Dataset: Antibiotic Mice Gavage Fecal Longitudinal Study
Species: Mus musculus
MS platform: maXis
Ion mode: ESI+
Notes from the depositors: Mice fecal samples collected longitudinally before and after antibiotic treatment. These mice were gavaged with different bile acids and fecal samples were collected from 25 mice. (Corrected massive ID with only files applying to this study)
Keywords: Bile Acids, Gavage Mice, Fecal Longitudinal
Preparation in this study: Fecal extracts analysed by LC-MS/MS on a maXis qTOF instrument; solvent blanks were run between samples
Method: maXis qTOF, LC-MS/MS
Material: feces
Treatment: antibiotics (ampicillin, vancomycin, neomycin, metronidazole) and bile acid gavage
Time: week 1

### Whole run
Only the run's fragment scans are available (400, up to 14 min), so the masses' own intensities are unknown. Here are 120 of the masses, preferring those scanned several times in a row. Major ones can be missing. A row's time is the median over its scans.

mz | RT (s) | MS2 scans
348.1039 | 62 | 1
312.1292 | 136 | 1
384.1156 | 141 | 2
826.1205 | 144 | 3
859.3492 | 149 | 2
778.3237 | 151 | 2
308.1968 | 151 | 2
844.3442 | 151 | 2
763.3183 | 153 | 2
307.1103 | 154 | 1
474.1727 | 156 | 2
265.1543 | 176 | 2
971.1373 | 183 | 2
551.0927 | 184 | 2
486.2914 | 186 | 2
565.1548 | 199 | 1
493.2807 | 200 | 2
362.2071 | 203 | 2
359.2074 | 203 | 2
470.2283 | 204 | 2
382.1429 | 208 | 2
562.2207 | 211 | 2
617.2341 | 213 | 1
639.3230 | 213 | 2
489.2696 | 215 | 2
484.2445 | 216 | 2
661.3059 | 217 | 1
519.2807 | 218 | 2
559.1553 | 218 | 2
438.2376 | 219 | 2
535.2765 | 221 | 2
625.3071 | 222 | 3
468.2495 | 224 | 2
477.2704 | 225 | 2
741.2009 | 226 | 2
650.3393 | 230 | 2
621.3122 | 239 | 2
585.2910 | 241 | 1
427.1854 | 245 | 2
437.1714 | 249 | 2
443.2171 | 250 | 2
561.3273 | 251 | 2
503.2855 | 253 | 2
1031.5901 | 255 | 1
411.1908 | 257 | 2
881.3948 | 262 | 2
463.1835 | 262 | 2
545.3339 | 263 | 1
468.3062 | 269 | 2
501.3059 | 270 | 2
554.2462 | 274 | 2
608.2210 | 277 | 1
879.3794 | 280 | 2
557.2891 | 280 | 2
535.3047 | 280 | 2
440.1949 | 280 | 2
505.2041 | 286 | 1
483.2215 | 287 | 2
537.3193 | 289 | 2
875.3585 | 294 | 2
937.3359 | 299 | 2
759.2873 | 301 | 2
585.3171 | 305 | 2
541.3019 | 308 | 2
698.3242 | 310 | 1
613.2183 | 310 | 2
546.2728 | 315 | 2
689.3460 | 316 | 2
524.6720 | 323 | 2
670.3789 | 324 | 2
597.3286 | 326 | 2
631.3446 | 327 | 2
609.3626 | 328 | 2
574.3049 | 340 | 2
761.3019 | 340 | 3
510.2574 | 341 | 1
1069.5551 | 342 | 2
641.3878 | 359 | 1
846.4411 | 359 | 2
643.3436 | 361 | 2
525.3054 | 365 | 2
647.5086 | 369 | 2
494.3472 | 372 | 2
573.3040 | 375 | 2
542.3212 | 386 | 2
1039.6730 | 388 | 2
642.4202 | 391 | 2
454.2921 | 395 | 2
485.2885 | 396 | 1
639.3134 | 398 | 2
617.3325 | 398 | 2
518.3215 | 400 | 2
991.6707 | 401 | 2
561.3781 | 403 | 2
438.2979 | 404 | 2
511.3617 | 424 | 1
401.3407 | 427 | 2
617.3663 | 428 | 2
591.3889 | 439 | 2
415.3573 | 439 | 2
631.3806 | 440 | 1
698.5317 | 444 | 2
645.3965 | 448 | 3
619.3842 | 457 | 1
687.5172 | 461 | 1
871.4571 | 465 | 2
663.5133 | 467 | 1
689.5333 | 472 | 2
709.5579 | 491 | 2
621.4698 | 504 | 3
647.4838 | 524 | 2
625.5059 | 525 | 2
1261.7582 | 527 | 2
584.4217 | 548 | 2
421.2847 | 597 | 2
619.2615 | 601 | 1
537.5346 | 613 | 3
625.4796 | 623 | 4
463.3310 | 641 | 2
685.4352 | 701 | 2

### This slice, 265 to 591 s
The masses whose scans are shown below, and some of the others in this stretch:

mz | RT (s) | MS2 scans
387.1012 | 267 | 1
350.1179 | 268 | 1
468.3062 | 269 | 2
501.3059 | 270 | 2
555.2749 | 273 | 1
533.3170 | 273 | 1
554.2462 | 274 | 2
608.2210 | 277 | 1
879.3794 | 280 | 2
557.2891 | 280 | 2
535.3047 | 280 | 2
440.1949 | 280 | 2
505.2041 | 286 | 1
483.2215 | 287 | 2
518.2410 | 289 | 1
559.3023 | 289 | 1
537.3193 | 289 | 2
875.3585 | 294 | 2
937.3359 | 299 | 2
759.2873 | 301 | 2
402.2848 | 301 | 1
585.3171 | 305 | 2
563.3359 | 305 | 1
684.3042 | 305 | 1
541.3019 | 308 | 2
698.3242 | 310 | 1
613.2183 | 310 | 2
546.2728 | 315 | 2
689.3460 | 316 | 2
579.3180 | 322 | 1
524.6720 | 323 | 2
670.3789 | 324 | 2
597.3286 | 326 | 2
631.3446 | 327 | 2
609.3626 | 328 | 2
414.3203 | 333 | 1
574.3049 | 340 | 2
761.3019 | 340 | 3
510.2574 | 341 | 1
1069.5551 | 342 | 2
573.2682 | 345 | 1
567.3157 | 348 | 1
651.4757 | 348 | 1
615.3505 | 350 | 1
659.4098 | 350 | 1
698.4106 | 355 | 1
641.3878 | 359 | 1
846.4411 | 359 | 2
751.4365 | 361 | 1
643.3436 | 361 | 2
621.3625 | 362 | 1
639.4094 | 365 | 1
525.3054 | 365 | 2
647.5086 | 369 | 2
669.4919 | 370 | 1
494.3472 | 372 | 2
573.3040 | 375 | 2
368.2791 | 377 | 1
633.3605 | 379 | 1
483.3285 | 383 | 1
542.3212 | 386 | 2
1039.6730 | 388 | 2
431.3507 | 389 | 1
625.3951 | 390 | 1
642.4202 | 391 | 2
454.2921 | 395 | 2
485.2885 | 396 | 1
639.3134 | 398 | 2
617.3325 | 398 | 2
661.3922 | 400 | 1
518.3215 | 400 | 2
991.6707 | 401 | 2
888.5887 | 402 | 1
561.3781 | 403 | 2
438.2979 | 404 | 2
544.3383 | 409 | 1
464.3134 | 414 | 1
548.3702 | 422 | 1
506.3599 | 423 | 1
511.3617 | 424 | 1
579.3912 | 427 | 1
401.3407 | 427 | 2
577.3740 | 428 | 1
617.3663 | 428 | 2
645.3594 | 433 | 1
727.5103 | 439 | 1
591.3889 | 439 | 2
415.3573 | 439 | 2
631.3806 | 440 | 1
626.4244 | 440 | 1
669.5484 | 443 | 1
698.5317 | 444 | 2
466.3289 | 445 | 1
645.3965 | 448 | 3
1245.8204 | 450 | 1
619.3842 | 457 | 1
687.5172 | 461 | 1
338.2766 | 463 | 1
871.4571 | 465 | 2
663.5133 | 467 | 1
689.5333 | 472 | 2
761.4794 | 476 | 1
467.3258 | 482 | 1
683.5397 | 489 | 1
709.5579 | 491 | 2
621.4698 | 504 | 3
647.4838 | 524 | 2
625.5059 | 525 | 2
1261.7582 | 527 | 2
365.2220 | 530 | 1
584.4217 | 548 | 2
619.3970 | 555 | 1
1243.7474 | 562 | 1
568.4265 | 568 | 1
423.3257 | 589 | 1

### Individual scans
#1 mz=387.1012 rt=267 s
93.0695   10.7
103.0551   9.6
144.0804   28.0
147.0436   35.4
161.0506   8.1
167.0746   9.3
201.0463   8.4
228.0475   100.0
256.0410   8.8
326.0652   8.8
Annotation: Fragments with one fitting formula: 144.0804 C10H10N+, 93.0695 C7H9+. No confident formula. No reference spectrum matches.

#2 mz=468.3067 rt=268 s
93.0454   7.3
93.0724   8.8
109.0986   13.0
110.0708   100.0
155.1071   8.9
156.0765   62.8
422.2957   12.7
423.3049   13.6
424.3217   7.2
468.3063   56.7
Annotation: Ion C24H42N3O6+, likely [M+H]+ of C24H41N3O6; structure open. Confidence 0.76.
Chance of each structure for C24H41N3O6 [M+H]+:
0.12 CCCCCCCCC1OOC(CCCCCCCC(=O)NC(Cc2cnc[nH]2)C(=O)O)O1 (in silico)
0.88 other
Peak formulas, by exact mass:
m/z 468.3063 C24H42N3O6+ precursor
m/z 156.0765 C6H10N3O2+
m/z 155.1071 C9H15O2+
m/z 110.0708 C5H8N3+
m/z 93.0454 C5H5N2+

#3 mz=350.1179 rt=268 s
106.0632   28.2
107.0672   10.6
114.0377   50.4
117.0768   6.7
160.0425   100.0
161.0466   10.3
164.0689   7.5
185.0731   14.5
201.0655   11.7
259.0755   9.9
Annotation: [M+H]+ of C16H19N3O4S; probably Ampicillin, CC1(C)SC2C(NC(=O)C(N)c3ccccc3)C(=O)N2C1C(=O)O or a near isomer. Confidence 0.86. Class: Lactams.
Peak formulas, by exact mass:
m/z 201.0655 C11H9N2O2+ (C5H11NO2S lost)
m/z 185.0731 C8H13N2OS+ (C8H7NO3 lost)
m/z 160.0425 C6H10NO2S+ (C10H10N2O2 lost)
m/z 114.0377 C5H8NS+

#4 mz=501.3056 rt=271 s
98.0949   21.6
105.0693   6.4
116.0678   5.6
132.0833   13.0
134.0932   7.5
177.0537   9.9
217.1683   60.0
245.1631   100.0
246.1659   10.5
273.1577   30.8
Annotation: Best ion formula, uncertain: C27H41N4O5+. This scan alone may not settle the call.

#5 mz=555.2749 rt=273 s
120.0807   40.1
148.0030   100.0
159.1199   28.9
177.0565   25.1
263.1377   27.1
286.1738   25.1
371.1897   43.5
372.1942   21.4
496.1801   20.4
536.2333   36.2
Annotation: Fragments with one fitting formula: 120.0807 C8H10N+. No confident formula. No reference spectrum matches.

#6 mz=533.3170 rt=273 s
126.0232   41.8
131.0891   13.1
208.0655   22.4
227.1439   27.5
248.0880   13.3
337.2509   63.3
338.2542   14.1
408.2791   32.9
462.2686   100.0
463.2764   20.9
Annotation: No confident formula. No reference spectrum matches.

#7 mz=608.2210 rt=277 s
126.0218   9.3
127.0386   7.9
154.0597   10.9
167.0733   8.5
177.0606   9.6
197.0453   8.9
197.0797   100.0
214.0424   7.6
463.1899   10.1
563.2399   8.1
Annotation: Fragments with one fitting formula: 127.0386 C6H7O3+. No confident formula. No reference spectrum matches.

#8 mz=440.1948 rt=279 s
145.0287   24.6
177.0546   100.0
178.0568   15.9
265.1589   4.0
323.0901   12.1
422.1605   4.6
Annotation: Likely metal adduct ion. Confidence 0.59.

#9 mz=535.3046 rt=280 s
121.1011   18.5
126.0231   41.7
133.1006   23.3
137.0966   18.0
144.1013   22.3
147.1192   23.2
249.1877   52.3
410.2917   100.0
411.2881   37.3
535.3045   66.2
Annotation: Ion C25H47N2O8S+, likely [M+H]+ of C25H46N2O8S; structure open. Confidence 0.77.
Chance of each structure for C25H46N2O8S [M+H]+:
0.21 C[N+](C)(C)CC(CC(=O)[O-])OC(=O)CCCCCCCC=CCCCCCC(=O)NCCS(=O)(=O)O (in silico)
0.79 other
Peak formulas, by exact mass:
m/z 535.3045 C25H47N2O8S+ precursor
m/z 411.2881 C19H43N2O5S+ (C6H4O3 lost)
m/z 410.2917 C20H44NO5S+ (C5H3NO3 lost)
m/z 249.1877 C13H29O2S+
m/z 147.1192 C8H19S+
m/z 144.1013 C7H14NO2+
m/z 137.0966 C9H13O+
m/z 133.1006 C10H13+
m/z 121.1011 C9H13+

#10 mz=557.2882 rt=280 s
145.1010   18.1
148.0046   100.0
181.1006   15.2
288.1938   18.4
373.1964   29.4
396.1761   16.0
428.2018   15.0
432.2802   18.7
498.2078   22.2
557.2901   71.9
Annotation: Fragments with one fitting formula: 145.1010 C11H13+. No confident formula. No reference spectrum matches.

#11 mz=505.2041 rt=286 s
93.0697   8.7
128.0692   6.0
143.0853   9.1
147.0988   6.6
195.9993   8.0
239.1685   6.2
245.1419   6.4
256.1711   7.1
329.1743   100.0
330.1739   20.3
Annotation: Best ion formula, uncertain: C24H34NaO10+. Confidence 0.85.
Peak formulas, by exact mass:
m/z 329.1743 C20H25O4+ (C4H9NaO6 lost)
m/z 143.0853 C11H11+
m/z 93.0697 C7H9+

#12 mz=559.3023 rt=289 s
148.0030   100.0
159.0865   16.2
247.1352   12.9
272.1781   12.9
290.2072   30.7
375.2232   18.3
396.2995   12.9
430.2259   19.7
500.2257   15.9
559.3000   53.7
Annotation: Ion C25H48N2NaO8S+, likely [M+Na]+ of C25H48N2O8S; structure open. Confidence 0.87. Class: Fatty Acyls. This scan alone may not settle the call.
Chance of each structure for C25H48N2O8S [M+Na]+:
0.18 C[N+](C)(C)CC(CC(=O)[O-])OC(=O)CCCCCCCCCCCCCCC(=O)NCCS(=O)(=O)O (in silico)
0.82 other
Peak formulas, by exact mass:
m/z 559.3000 C25H48N2NaO8S+ precursor
m/z 430.2259 C21H36NO6S+
m/z 247.1352 C12H23O3S+

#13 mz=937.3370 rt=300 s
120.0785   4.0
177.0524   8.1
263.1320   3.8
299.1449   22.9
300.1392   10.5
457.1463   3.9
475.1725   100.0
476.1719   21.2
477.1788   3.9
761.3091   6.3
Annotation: [M+H]+ of C45H52N4O18; a weak lead is Bilirubin diglucuronide, C=CC1=C(C)C(=Cc2[nH]c(Cc3[nH]c(C=C4NC(=O)C(C)=C4C=C)c(C)c3CCC(=O)OC3OC(C(=O)O)C(O)C(O)C3O)c(CCC(=O)OC3OC(C(=O)O)C(O)C(O)C3O)c2C)NC1=O or something close to it. Confidence 0.52. Class: Tetrapyrroles and derivatives.
Chance of each structure for C45H52N4O18 [M+H]+:
0.30 Bilirubin diglucuronide, C=CC1=C(C)C(=Cc2[nH]c(Cc3[nH]c(C=C4NC(=O)C(C)=C4C=C)c(C)c3CCC(=O)OC3OC(C(=O)O)C(O)C(O)C3O)c(CCC(=O)OC3OC(C(=O)O)C(O)C(O)C3O)c2C)NC1=O
0.04 C=CC1=C(C)C(OC(=O)C2OC(O)C(O)C(O)C2O)=NC1=Cc1[nH]c(Cc2[nH]c(C=C3N=C(OC(=O)C4OC(O)C(O)C(O)C4O)C(C=C)=C3C)c(C)c2CCC(=O)O)c(CCC(=O)O)c1C
0.66 other
Peak formulas, by exact mass:
m/z 476.1719 C15H30N3O14+
m/z 475.1725 C26H25N3O6+•
m/z 300.1392 C9H22N3O8+
m/z 299.1449 C10H23N2O8+

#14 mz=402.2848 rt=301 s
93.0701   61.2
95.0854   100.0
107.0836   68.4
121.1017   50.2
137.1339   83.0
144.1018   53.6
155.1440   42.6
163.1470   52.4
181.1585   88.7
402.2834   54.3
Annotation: Fragments with one fitting formula: 144.1018 C7H14NO2+, 95.0854 C7H11+, 93.0701 C7H9+. No confident formula. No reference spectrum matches.

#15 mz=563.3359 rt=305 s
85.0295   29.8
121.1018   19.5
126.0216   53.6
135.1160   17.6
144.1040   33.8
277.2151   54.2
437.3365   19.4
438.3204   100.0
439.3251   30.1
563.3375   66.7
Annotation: Best ion formula, uncertain: C27H51N2O8S+. Confidence 0.72.
Chance of each structure for C27H50N2O8S [M+H]+:
0.18 C[N+](C)(C)CC(CC(=O)[O-])OC(=O)CCCCCCCC=CCCCCCCCC(=O)NCCS(=O)(=O)O (in silico)
0.82 other
Peak formulas, by exact mass:
m/z 563.3375 C27H51N2O8S+ precursor
m/z 438.3204 C25H44NO5+ (C2H7NO3S lost)
m/z 437.3365 C25H45N2O4+ (C2H6O4S lost)
m/z 277.2151 C18H29O2+
m/z 135.1160 C10H15+
m/z 126.0216 C2H8NO3S+
m/z 121.1018 C9H13+

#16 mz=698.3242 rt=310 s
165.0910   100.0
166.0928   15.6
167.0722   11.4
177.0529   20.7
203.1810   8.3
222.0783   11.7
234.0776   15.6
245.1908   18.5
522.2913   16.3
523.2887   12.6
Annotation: Neutral losses: C6H8O6 to 522.2913. Fragments with one fitting formula: 165.0910 C10H13O2+. No confident formula. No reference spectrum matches.

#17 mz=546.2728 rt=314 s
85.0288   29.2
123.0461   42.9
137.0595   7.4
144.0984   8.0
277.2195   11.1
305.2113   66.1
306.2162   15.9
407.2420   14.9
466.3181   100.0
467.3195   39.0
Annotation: The ion is C26H44NO9S+.

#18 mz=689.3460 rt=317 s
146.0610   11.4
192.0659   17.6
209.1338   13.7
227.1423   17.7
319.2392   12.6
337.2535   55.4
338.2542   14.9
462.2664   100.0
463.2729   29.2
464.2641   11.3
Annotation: Best ion formula, uncertain: C36H53N2O9S+. Confidence 0.53.
Chance of each structure for C36H52N2O9S [M+H]+:
0.16 CC(CCC(=O)NCCS(=O)(=O)O)C1CCC2C3C(O)CC4CC(OC(=O)CC5C(=O)Nc6ccccc65)CCC4(C)C3CC(O)C12C (in silico)
0.84 other
Peak formulas, by exact mass:
m/z 464.2641 C25H38NO7+
m/z 463.2729 C23H43O7S+
m/z 462.2664 C26H40NO4S+
m/z 227.1423 C16H19O+
m/z 192.0659 C10H10NO3+

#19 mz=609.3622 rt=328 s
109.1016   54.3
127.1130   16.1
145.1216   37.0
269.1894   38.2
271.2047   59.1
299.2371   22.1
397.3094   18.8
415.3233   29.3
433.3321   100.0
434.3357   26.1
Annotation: Ion C33H53O10+, likely [M+H]+ of C33H52O10; structure open. Confidence 0.79. Class: Steroids and steroid derivatives.
Peak formulas, by exact mass:
m/z 397.3094 C27H41O2+
m/z 299.2371 C21H31O+
m/z 271.2047 C19H27O+
m/z 269.1894 C19H25O+
m/z 145.1216 C8H17O2+
m/z 109.1016 C8H13+

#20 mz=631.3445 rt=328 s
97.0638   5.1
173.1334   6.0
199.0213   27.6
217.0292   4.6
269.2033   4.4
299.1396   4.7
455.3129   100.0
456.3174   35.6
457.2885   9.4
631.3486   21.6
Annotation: Elutes with scan 19, and the two masses fit one molecule, C33H52O10, as [M+H]+ there and [M+Na]+ here. The ion is then C33H52NaO10+.
Peak formulas, by exact mass:
m/z 631.3486 C33H52NaO10+ precursor
m/z 455.3129 C27H44NaO4+ (C6H8O6 lost)
m/z 199.0213 C6H8NaO6+
m/z 97.0638 C6H9O+

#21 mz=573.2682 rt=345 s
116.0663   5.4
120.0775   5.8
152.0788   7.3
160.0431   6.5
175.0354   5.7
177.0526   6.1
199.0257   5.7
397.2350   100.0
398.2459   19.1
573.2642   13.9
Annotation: The ion is C29H42NaO10+. This scan alone may not settle the call. Confidence 0.92.
Peak formulas, by exact mass:
m/z 573.2642 C29H42NaO10+ precursor
m/z 397.2350 C23H34NaO4+ (C6H8O6 lost)
m/z 177.0526 C8H10NaO3+
m/z 175.0354 C8H8NaO3+

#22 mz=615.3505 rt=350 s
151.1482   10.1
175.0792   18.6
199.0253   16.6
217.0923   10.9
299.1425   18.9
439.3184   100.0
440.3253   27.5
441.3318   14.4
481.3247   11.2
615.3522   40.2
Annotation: Best ion formula, uncertain: C33H52NaO9+. This scan alone may not settle the call. Confidence 0.77.
Peak formulas, by exact mass:
m/z 615.3522 C33H52NaO9+ precursor
m/z 441.3318 C27H46NaO3+ (C6H6O6 lost)
m/z 440.3253 C27H45NaO3+•
m/z 439.3184 C27H44NaO3+ (C6H8O6 lost)
m/z 299.1425 C22H19O+
m/z 151.1482 C11H19+

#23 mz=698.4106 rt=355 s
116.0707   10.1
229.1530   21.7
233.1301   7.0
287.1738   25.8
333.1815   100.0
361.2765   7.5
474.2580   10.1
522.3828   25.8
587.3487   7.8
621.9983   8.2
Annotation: Fragments with one fitting formula: 116.0707 C5H10NO2+. No confident formula. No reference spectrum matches.

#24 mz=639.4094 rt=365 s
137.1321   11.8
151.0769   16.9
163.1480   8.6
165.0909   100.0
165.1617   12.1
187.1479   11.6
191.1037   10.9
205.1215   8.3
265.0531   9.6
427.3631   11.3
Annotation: The ion is C35H59O10+. This scan alone may not settle the call. Confidence 0.92.
Peak formulas, by exact mass:
m/z 205.1215 C13H17O2+
m/z 187.1479 C14H19+
m/z 165.0909 C10H13O2+
m/z 163.1480 C12H19+
m/z 137.1321 C10H17+

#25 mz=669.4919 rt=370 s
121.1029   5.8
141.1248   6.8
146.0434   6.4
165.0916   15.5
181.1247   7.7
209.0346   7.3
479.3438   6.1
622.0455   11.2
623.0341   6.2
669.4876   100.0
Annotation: Best ion formula, uncertain: C36H70NaO9+. Another ion of the same compound would help confirm this.

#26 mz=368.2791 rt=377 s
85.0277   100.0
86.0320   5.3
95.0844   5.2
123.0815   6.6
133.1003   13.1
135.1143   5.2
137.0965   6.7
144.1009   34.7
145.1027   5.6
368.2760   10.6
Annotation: The ion is C21H38NO4+. This scan alone may not settle the call. Confidence 0.97.
Peak formulas, by exact mass:
m/z 368.2760 C21H38NO4+ precursor
m/z 144.1009 C7H14NO2+
m/z 137.0965 C9H13O+
m/z 133.1003 C10H13+
m/z 95.0844 C7H11+
m/z 85.0277 C4H5O2+

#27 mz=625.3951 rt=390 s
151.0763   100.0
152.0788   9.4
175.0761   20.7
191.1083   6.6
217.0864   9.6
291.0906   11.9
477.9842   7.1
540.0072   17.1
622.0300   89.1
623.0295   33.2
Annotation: Best ion formula, uncertain: C34H57O10+. Another ion of the same compound would help confirm this. Some main peaks are unassigned, so the spectrum may be mixed.

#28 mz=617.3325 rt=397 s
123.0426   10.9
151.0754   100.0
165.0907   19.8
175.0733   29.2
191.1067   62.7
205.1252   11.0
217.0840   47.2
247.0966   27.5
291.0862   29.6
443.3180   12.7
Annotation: Best ion formula, uncertain: C34H49O10+. Another ion of the same compound would help confirm this. Confidence 0.56.
Peak formulas, by exact mass:
m/z 291.0862 C15H15O6+
m/z 247.0966 C14H15O4+
m/z 191.1067 C12H15O2+
m/z 165.0907 C10H13O2+
m/z 151.0754 C9H11O2+

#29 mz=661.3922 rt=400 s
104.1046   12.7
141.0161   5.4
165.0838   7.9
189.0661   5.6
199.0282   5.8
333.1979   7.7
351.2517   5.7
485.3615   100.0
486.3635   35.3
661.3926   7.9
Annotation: Best ion formula, uncertain: C35H58NaO10+. This scan alone may not settle the call. Confidence 0.78.
Peak formulas, by exact mass:
m/z 661.3926 C35H58NaO10+ precursor
m/z 485.3615 C31H49O4+ (C4H9NaO6 lost)
m/z 351.2517 C21H35O4+
m/z 141.0161 C4H6NaO4+

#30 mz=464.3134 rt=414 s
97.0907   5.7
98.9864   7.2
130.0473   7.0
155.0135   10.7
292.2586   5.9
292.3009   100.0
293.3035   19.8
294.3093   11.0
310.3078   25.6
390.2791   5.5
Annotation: The ion is C23H47NO6P+. This scan alone may not settle the call.

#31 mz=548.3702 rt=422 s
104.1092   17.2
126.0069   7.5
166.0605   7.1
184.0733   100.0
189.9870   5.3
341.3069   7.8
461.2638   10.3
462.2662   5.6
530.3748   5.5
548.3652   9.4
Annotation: Tentatively the lipid LPC 20:2 (C28H54NO7P, [M+H]+). Confidence 0.57.
Peak formulas, by exact mass:
m/z 548.3652 C28H55NO7P+ precursor
m/z 184.0733 C5H15NO4P+

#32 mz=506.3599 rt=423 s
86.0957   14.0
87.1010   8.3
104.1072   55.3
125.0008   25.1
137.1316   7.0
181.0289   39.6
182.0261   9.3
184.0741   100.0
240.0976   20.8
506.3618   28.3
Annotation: The ion is C26H53NO6P+. This scan alone may not settle the call.

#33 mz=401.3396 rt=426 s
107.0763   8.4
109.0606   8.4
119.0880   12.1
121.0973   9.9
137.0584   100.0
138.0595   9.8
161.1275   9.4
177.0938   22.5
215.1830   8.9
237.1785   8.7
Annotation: Best ion formula, uncertain: C27H45O2+. This scan alone may not settle the call.

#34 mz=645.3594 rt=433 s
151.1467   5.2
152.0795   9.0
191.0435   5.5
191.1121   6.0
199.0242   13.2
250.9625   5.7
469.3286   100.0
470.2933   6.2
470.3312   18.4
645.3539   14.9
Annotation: Best ion formula, uncertain: C34H54NaO10+. Confidence 0.56.
Peak formulas, by exact mass:
m/z 645.3539 C34H54NaO10+ precursor
m/z 469.3286 C28H46NaO4+ (C6H8O6 lost)
m/z 199.0242 C8H7O6+

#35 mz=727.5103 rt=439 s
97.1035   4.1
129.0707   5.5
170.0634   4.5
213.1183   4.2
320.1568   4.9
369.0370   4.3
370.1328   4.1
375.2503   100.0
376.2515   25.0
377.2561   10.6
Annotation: Best ion formula, uncertain: C42H72NaO8+. Confidence 0.86.
Peak formulas, by exact mass:
m/z 375.2503 C21H36NaO4+

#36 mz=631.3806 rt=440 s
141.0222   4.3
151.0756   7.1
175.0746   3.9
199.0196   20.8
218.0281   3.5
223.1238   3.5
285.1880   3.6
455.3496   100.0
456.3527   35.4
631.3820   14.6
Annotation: Ion C34H56NaO9+, likely [M+Na]+ of C34H56O9; structure open. Confidence 0.82.
Peak formulas, by exact mass:
m/z 631.3820 C34H56NaO9+ precursor
m/z 455.3496 C28H48NaO3+ (C6H8O6 lost)
m/z 151.0756 C9H11O2+

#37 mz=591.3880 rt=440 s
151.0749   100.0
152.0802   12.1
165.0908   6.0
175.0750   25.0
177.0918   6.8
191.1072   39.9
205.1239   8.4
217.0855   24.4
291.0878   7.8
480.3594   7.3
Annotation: Best ion formula, uncertain: C34H55O8+. This scan alone may not settle the call. Confidence 0.69.
Peak formulas, by exact mass:
m/z 217.0855 C13H13O3+
m/z 191.1072 C12H15O2+
m/z 175.0750 C11H11O2+
m/z 165.0908 C10H13O2+
m/z 151.0749 C9H11O2+

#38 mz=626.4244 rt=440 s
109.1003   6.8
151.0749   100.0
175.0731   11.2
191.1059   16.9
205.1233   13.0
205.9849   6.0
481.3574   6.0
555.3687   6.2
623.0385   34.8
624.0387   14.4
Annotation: Appears at about the same time as scan 36, and the two masses fit one molecule, C34H56O9, as [M+Na]+ there and [M+NH4]+ here. That would make the ion C34H60NO9+.
Peak formulas, by exact mass:
m/z 555.3687 C34H51O6+
m/z 191.1059 C12H15O2+
m/z 151.0749 C9H11O2+
m/z 109.1003 C8H13+

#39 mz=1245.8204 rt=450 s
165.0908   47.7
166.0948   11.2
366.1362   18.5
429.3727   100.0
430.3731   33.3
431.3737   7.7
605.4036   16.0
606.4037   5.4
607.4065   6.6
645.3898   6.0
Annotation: Ion C70H117O18+, likely [2M+H]+ of C35H58O9; structure open. Another ion of the same compound would help confirm this. Confidence 0.85.
Peak formulas, by exact mass:
m/z 429.3727 C29H49O2+
m/z 165.0908 C10H13O2+

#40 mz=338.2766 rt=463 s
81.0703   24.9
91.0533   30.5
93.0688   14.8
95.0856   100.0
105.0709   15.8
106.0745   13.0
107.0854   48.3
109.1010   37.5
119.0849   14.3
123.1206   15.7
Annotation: Fragments with one fitting formula: 119.0849 C9H11+, 109.1010 C8H13+, 107.0854 C8H11+, 95.0856 C7H11+. No confident formula. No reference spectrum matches.

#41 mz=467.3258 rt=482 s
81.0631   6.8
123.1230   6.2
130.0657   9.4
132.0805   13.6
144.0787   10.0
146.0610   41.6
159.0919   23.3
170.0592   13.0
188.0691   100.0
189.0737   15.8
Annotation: The ion is C29H43N2O3+. This scan alone may not settle the call.

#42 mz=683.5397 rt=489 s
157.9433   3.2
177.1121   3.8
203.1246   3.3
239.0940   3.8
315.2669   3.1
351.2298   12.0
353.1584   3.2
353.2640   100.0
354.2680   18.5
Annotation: The ion is C38H76NaO8+.

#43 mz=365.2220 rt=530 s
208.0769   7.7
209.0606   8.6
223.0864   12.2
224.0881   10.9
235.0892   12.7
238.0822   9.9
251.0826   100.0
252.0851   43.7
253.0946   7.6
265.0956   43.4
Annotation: The ion is C23H29N2O2+. This scan alone may not settle the call.

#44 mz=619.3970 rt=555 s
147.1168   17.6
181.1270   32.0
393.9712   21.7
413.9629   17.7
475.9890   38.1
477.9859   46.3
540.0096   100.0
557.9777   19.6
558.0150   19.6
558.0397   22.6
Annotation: Best ion formula, uncertain: C39H55O6+. This spectrum alone may not be enough to confirm it. Some main peaks are unassigned, so the spectrum may be mixed.

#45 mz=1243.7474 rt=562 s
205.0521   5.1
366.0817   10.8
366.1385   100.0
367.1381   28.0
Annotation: Best ion formula, uncertain: C60H111N2O24+. This scan alone may not settle the call. Confidence 0.69.
Chance of each structure for C60H110N2O24 [M+H]+:
0.11 GA1 t18:0/16:1, CCCCCCCCCC=CCCCCC(=O)NC(COC1OC(CO)C(OC2OC(CO)C(OC3OC(CO)C(O)C(OC4OC(CO)C(O)C(O)C4O)C3NC(C)=O)C(O)C2O)C(O)C1O)C(O)C(O)CCCCCCCCCCCCCC
0.07 Gb4Cer t18:0/16:1, CCCCCCC=CCCCCCCCC(=O)NC(COC1OC(CO)C(OC2OC(CO)C(OC3OC(CO)C(O)C(OC4OC(CO)C(O)C(O)C4NC(C)=O)C3O)C(O)C2O)C(O)C1O)C(O)C(O)CCCCCCCCCCCCCC
0.03 iGb4Cer t18:0/16:1, CCCCCCC=CCCCCCCCC(=O)NC(COC1OC(CO)C(OC2OC(CO)C(O)C(OC3OC(CO)C(O)C(OC4OC(CO)C(O)C(O)C4NC(C)=O)C3O)C2O)C(O)C1O)C(O)C(O)CCCCCCCCCCCCCC
0.79 other
Peak formulas, by exact mass:
m/z 367.1381 C18H23O8+
m/z 366.1385 C14H24NO10+
m/z 366.0817 C16H16NO9+

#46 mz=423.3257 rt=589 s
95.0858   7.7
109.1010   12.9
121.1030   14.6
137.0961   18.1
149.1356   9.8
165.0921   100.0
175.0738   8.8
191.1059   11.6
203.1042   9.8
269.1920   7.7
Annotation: The ion is C29H43O2+. This scan alone may not settle the call.

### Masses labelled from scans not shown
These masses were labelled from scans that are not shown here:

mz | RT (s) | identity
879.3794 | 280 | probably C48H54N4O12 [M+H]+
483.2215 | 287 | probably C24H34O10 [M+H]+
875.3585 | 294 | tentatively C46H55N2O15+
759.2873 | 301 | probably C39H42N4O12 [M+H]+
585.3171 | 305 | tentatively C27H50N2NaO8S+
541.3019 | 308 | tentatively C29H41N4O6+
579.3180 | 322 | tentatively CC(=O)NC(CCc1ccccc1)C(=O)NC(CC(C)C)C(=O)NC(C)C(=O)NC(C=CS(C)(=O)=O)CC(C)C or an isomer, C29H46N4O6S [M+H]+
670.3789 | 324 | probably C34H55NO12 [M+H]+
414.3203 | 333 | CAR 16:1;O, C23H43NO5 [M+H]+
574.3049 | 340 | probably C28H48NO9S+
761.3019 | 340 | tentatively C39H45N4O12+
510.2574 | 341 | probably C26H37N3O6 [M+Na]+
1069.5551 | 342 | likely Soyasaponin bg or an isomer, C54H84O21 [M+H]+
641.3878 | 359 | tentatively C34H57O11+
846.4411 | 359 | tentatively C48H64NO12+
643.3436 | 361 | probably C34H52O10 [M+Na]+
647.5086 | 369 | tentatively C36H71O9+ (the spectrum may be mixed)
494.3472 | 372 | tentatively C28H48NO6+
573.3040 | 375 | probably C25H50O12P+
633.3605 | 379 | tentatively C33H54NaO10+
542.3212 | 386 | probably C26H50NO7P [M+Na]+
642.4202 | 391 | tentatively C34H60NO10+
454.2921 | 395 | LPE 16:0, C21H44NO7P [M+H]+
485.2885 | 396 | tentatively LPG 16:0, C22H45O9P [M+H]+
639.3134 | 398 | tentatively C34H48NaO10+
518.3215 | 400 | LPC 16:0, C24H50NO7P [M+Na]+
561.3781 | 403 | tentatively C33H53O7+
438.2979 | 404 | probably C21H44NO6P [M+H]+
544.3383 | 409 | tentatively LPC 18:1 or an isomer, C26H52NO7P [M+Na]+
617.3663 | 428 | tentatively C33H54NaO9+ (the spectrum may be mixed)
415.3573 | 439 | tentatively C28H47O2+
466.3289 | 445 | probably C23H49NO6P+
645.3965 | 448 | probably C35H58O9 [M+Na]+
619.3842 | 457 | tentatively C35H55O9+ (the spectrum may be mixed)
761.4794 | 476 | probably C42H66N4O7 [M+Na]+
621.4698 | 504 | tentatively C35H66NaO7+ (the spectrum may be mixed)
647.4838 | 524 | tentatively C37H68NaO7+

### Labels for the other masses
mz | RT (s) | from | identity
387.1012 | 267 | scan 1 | unknown
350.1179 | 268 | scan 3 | likely Ampicillin or an isomer, C16H19N3O4S [M+H]+
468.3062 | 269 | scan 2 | probably C24H41N3O6 [M+H]+
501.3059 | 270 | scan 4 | tentatively C27H41N4O5+
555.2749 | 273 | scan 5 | unknown
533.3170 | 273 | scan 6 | unknown
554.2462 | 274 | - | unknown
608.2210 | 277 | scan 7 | unknown
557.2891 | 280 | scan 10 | unknown
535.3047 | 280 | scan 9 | probably C25H46N2O8S [M+H]+
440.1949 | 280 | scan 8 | probably a metal adduct ion
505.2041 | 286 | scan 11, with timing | probably [M+Na]+ of the molecule that gives 483.2215 (C24H34O10)
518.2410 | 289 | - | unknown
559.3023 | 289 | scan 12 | probably C25H48N2O8S [M+Na]+
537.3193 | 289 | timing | probably [M+H]+ of the molecule that gives 559.3023 (C25H48N2O8S)
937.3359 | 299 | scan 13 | tentatively Bilirubin diglucuronide or an isomer, C45H52N4O18 [M+H]+
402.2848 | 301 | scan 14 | unknown
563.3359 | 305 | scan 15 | tentatively C27H51N2O8S+
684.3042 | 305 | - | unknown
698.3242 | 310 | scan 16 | unknown
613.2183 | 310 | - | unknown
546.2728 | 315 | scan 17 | probably C26H44NO9S+
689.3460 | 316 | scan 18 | tentatively C36H53N2O9S+
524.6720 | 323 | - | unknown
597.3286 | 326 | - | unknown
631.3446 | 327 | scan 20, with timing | probably [M+Na]+ of the molecule that gives 609.3626 (C33H52O10)
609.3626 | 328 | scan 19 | probably C33H52O10 [M+H]+
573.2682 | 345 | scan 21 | probably C29H42NaO10+
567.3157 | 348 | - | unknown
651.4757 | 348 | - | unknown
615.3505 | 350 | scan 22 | tentatively C33H52NaO9+
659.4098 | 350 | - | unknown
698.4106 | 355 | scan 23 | unknown
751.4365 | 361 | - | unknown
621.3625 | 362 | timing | probably [M+H]+ of the molecule that gives 643.3436 (C34H52O10)
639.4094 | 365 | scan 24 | probably C35H59O10+
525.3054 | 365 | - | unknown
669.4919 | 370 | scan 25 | tentatively C36H70NaO9+
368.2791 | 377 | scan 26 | probably C21H38NO4+
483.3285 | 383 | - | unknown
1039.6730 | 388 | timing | probably [2M+H]+ of the molecule that gives 542.3212 (C26H50NO7P)
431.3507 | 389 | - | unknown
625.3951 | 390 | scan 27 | tentatively C34H57O10+ (the spectrum may be mixed)
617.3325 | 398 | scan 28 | tentatively C34H49O10+
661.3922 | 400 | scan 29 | tentatively C35H58NaO10+
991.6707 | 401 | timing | probably [2M+H]+ of the molecule that gives 518.3215 (LPC 16:0)
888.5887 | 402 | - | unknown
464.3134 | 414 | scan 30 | probably C23H47NO6P+
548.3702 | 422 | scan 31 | tentatively LPC 20:2, C28H54NO7P [M+H]+
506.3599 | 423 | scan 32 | probably C26H53NO6P+
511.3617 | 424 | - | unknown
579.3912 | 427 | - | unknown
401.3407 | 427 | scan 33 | tentatively C27H45O2+
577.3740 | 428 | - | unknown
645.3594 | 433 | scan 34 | tentatively C34H54NaO10+
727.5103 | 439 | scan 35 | tentatively C42H72NaO8+
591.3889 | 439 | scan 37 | tentatively C34H55O8+
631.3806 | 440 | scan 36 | probably C34H56O9 [M+Na]+
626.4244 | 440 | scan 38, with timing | probably [M+NH4]+ of the molecule that gives 631.3806 (C34H56O9)
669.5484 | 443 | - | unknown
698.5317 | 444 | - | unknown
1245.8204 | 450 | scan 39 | probably C35H58O9 [2M+H]+
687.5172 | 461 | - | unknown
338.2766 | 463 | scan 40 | unknown
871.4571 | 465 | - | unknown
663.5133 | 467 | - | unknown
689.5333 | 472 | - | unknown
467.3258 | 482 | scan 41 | probably C29H43N2O3+
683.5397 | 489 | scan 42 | probably C38H76NaO8+
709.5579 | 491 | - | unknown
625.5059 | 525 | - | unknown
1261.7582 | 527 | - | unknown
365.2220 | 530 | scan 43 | probably C23H29N2O2+
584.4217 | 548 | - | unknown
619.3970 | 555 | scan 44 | tentatively C39H55O6+ (the spectrum may be mixed)
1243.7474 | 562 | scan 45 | tentatively C60H111N2O24+
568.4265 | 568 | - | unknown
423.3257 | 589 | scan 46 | probably C29H43O2+

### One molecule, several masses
- At 287 s, 2 masses probably come from one molecule, C24H34O10: 483.2215 [M+H]+ and 505.2041 [M+Na]+.
- At 289 s, 2 masses probably come from one molecule, C25H48N2O8S: 559.3023 [M+Na]+ and 537.3193 [M+H]+.
- At 328 s, 2 masses probably come from one molecule, C33H52O10: 609.3626 [M+H]+ and 631.3446 [M+Na]+.
- At 361 s, 2 masses probably come from one molecule, C34H52O10: 643.3436 [M+Na]+ and 621.3625 [M+H]+.
- At 386 s, 2 masses probably come from one molecule, C26H50NO7P: 542.3212 [M+Na]+ and 1039.6730 [2M+H]+.
- At 400 s, 2 masses probably come from one molecule, LPC 16:0 (C24H50NO7P): 518.3215 [M+Na]+ and 991.6707 [2M+H]+.
- At 440 s, 2 masses probably come from one molecule, C34H56O9: 631.3806 [M+Na]+ and 626.4244 [M+NH4]+.